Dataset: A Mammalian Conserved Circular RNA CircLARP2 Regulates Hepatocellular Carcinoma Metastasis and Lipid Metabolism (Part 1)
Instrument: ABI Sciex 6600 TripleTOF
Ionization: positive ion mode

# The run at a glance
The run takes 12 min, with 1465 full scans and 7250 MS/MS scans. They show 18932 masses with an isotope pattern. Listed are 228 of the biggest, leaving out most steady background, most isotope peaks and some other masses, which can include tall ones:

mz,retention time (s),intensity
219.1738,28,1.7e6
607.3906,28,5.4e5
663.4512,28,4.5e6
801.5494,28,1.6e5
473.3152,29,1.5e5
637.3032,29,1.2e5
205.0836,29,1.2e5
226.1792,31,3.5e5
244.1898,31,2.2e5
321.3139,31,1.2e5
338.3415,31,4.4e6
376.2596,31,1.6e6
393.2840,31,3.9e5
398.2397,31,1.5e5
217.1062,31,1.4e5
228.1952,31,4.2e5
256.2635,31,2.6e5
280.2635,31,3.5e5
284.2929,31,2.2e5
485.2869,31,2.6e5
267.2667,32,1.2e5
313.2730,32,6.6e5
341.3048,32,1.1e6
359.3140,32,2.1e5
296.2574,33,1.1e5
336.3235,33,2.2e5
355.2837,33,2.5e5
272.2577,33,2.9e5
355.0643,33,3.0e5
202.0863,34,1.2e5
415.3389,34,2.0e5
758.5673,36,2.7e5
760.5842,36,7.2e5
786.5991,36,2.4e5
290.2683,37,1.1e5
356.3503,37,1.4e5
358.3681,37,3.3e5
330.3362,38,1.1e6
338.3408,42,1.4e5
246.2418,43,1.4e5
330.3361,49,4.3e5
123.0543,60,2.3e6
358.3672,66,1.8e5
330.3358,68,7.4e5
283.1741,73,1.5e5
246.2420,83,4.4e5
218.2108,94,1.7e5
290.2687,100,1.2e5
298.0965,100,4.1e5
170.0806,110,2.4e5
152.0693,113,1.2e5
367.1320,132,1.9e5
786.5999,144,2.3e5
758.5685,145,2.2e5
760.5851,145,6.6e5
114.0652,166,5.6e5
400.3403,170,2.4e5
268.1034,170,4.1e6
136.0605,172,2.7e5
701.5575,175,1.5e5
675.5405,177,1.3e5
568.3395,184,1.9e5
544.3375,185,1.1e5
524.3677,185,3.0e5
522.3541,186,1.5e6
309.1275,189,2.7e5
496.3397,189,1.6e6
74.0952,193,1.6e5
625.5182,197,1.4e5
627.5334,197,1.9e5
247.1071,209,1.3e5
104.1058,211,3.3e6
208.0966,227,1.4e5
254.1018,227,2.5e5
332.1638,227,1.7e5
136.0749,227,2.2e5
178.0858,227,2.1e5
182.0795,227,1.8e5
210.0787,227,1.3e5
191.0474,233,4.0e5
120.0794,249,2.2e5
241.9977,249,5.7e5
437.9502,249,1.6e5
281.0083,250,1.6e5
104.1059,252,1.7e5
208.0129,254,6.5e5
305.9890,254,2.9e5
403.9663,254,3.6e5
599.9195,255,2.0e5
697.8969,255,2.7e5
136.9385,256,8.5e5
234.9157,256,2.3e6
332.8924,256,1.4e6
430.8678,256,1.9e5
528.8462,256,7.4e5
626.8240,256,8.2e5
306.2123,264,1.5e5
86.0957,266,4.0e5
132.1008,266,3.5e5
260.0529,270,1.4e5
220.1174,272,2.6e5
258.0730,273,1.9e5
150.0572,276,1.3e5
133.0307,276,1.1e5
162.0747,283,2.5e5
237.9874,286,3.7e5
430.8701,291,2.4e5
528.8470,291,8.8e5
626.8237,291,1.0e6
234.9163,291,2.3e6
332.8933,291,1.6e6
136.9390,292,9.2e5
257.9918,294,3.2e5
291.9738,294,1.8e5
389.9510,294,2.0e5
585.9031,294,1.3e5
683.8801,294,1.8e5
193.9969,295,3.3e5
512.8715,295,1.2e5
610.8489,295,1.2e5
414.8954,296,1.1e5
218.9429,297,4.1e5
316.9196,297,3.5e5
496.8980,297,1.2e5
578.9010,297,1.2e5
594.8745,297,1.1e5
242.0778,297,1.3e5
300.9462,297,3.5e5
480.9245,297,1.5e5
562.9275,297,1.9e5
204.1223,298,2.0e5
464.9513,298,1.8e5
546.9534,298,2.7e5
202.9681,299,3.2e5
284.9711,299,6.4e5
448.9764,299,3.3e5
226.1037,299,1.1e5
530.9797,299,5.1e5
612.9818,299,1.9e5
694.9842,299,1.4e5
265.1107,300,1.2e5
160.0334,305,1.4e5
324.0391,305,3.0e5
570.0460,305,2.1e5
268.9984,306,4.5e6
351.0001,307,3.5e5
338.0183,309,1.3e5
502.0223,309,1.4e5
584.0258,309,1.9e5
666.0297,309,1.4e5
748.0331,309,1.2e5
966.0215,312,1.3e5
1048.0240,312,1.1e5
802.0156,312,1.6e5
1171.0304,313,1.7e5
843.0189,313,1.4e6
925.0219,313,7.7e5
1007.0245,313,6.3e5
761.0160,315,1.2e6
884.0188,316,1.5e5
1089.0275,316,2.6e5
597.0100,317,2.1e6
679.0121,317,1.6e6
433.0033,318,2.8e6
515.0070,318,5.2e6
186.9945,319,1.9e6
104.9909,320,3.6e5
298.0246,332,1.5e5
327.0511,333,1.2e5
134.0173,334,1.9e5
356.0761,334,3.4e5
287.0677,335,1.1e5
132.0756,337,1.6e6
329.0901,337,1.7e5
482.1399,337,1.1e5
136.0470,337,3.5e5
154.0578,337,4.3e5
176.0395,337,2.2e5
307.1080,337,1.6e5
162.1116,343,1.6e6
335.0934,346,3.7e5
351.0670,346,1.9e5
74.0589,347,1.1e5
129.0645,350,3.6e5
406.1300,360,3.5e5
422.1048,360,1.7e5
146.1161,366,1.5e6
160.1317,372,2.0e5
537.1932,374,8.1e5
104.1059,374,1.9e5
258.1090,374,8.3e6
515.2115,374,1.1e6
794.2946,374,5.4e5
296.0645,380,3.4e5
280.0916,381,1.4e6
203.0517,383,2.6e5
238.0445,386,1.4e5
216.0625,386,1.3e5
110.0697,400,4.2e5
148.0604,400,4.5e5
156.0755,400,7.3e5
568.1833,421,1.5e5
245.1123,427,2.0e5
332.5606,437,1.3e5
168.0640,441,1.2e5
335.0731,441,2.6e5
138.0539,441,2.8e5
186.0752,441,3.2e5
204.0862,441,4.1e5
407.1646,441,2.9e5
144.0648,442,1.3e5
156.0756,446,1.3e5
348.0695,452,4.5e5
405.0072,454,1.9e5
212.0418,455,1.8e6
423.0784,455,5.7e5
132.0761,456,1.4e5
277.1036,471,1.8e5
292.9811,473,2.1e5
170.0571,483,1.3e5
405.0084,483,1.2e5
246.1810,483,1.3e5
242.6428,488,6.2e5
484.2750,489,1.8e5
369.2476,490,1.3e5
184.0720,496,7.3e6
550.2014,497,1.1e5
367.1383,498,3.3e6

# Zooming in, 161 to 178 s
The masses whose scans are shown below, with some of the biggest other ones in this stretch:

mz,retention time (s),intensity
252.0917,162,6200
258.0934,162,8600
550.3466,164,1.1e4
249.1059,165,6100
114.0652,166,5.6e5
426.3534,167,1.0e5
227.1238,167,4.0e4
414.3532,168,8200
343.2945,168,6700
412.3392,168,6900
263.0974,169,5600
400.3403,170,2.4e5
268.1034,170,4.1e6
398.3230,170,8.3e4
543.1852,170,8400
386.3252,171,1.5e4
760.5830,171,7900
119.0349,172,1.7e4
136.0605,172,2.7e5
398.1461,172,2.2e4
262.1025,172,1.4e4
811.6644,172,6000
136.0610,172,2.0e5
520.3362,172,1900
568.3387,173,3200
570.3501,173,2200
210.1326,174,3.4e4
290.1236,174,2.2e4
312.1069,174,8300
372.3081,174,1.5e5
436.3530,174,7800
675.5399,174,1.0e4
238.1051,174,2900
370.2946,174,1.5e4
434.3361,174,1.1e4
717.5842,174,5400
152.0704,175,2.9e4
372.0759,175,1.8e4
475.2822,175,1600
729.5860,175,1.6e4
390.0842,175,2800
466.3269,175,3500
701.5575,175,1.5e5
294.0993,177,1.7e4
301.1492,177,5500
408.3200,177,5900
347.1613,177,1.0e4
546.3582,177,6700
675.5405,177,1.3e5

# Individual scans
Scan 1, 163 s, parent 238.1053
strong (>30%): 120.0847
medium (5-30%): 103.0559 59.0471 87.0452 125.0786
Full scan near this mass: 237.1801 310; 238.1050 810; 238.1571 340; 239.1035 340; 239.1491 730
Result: Ion formula probably C12H16NO4+. Much of the strong signal is not assigned to this ion.

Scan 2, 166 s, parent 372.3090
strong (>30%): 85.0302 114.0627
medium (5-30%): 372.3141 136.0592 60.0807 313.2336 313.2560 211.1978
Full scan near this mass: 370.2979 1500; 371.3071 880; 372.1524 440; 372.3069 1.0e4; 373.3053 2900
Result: Ion formula C21H42NO4+; adduct and structure open. Much of the strong signal is not assigned to this ion.

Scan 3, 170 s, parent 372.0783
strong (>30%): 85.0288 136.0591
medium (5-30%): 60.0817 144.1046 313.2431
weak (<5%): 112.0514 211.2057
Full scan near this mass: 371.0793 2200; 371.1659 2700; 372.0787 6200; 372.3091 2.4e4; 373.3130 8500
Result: Small ions: 85.0288 C4H5O2+, 60.0817 C3H10N+. Commonly read as 85.0288 (the acylcarnitine marker), though other structures fit. Tentative formulas, best first: C10H19N3O10P+, score 0.09. The spectrum may be mixed.

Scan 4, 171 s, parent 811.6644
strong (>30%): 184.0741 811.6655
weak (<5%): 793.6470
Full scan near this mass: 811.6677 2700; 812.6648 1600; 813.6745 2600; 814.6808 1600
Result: Lipid: SM 42:3;O2 (C47H91N2O6P, [M+H]+). Sum composition; the individual chains are not resolved.

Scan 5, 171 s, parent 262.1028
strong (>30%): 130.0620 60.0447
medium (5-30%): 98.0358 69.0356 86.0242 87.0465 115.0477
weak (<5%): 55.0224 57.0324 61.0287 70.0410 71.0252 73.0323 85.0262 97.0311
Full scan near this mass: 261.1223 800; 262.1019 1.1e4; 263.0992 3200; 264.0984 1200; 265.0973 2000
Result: Likely formula C9H15N3O6 ([M+H]+, ion C9H16N3O6+).
Assigned peaks:
  86.0242 = C3H4NO2+
  71.0252 = C2H3N2O+
  61.0287 = C2H5O2+
  60.0447 = C2H6NO+
  57.0324 = C3H5O+

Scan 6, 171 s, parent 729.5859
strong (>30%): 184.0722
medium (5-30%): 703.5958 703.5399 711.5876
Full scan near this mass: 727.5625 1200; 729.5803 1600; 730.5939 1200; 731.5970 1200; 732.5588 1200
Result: Level 3: SM 36:2;O2 | C41H81N2O6P | [M+H]+. Only the total of carbons and double bonds is known.
Assigned peaks:
  184.0722 = C5H15NO4P+

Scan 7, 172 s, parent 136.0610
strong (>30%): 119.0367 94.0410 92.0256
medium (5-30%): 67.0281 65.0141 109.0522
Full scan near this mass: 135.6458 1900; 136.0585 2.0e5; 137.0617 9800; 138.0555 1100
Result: Ion formula C5H6N5+; adduct and structure open.

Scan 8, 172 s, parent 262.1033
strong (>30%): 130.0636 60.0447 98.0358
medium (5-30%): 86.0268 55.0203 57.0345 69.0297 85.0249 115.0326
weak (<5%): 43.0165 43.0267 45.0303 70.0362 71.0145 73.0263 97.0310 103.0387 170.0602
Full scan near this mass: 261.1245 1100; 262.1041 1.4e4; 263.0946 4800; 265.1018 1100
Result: Likely formula C9H15N3O6 ([M+H]+, ion C9H16N3O6+).

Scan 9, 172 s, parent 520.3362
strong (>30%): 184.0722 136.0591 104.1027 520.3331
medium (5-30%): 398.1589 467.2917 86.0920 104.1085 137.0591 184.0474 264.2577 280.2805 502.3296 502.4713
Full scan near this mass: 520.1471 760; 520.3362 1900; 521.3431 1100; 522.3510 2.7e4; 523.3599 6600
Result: Likely formula C26H50NO7P ([M+H]+, ion C26H51NO7P+). Likely class: Glycerophospholipids.
Assigned peaks:
  520.3331 = C26H51NO7P+ precursor
  502.3296 = C26H49NO6P+ loss of H2O
  467.2917 = C26H44O5P+ loss of 2 H2O + NH3
  184.0722 = C5H15NO4P+
  137.0591 = C8H9O2+
  136.0591 = C4H10NO4+

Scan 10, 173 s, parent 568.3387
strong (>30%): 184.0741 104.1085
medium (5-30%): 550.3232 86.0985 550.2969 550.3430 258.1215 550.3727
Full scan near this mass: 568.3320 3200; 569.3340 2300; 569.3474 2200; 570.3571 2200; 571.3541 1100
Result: A weak lead: LPC 22:6, C30H50NO7P, [M+H]+. This scan alone may not settle the call.
Assigned peaks:
  550.3232 = C30H49NO6P+ loss of H2O

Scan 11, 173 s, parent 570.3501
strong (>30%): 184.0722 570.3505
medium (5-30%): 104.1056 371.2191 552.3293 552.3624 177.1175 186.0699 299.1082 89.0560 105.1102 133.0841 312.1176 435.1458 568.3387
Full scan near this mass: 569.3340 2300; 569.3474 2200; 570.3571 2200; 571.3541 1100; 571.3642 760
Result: Ion formula probably C30H53NO7P+.
Assigned peaks:
  570.3505 = C30H53NO7P+ precursor
  371.2191 = C16H36O7P+
  312.1176 = C11H23NO7P+
  184.0722 = C5H15NO4P+
  104.1056 = C5H14NO+

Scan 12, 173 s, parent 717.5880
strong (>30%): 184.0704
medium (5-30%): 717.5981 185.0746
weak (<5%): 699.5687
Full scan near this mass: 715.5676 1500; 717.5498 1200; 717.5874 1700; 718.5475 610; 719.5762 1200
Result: Ion formula C40H82N2O6P+; adduct and structure open.

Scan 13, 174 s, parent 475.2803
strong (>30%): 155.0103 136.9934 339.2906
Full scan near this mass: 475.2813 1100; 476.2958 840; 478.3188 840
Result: Ion formula probably C24H44O7P+. This ion alone may not settle the call.
Assigned peaks:
  339.2906 = C21H39O3+
  155.0103 = C3H8O5P+

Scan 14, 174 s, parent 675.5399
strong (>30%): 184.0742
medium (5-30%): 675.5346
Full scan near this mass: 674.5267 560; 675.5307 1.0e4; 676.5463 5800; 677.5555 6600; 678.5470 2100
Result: SM 32:1;O2, C37H75N2O6P, [M+H]+; sphingomyelin by its class-specific fragments. Sum composition; the individual chains are not resolved.

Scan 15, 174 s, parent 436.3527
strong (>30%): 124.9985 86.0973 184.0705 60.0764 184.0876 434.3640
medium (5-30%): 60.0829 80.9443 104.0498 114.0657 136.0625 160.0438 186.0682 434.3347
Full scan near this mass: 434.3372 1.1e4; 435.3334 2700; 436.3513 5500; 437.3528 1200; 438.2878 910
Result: Likely formula C23H50NO4P ([M+H]+, ion C23H51NO4P+).

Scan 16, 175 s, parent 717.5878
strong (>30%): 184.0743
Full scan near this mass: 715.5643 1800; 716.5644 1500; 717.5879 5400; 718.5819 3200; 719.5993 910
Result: [M+H]+ of SM 35:1;O2, C40H81N2O6P (rule-based lipid annotation).

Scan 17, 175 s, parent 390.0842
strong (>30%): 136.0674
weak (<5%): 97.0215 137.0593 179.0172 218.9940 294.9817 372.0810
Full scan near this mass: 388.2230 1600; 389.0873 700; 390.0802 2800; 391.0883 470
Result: Tentative formulas, best first: C16H16ClF3N3O3+, score 0.09.

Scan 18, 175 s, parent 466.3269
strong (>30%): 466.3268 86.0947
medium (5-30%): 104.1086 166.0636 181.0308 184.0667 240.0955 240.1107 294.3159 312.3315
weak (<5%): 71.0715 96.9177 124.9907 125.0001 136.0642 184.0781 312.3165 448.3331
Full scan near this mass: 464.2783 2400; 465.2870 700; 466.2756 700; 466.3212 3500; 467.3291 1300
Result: Ion formula probably C23H49NO6P+.

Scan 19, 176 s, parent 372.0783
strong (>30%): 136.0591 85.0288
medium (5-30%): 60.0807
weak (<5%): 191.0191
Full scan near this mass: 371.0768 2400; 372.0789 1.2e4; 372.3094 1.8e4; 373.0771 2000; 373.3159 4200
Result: Small ions: 85.0288 C4H5O2+, 60.0807 C3H10N+. Commonly read as 85.0288 (the acylcarnitine marker), though other structures fit. The spectrum may be mixed.

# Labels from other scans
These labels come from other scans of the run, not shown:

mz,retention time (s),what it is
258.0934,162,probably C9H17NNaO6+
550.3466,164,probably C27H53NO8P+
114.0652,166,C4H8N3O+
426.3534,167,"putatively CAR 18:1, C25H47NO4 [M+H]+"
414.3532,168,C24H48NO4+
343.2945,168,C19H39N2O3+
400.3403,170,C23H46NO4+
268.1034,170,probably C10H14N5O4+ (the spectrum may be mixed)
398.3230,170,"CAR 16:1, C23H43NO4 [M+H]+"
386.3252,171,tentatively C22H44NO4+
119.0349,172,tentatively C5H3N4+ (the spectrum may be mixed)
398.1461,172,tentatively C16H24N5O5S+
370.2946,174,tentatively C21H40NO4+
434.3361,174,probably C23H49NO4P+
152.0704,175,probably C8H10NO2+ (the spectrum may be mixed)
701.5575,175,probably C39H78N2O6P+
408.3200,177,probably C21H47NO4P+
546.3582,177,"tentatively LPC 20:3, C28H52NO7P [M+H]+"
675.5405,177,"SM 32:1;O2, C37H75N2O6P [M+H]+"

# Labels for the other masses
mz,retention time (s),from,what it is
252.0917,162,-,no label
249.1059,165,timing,probably [2M+Na]+ of the molecule that gives 114.0652 (C4H7N3O)
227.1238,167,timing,probably [2M+H]+ of the molecule that gives 114.0652 (C4H7N3O)
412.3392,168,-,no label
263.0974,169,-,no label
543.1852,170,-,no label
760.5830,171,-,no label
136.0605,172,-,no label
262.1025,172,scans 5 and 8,probably C9H15N3O6 [M+H]+
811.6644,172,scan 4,"SM 42:3;O2, C47H91N2O6P [M+H]+"
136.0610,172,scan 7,probably C5H6N5+
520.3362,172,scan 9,probably C26H50NO7P [M+H]+
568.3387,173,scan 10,"tentatively LPC 22:6, C30H50NO7P [M+H]+"
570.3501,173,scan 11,tentatively C30H53NO7P+
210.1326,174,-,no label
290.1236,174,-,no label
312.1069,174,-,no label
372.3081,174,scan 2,probably C21H42NO4+ (the spectrum may be mixed)
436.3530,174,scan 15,probably C23H50NO4P [M+H]+
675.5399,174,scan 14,"SM 32:1;O2, C37H75N2O6P [M+H]+"
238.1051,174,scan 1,tentatively C12H16NO4+ (the spectrum may be mixed)
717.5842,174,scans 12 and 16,"SM 35:1;O2, C40H81N2O6P [M+H]+"
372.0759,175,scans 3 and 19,no label
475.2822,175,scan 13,tentatively C24H44O7P+
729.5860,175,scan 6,"SM 36:2;O2, C41H81N2O6P [M+H]+"
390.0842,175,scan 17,no label
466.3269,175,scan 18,tentatively C23H49NO6P+
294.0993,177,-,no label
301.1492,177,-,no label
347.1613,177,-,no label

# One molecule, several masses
- At 166 s, 3 masses probably come from one molecule, C4H7N3O: 114.0652 [M+H]+, 227.1238 [2M+H]+ and 249.1059 [2M+Na]+.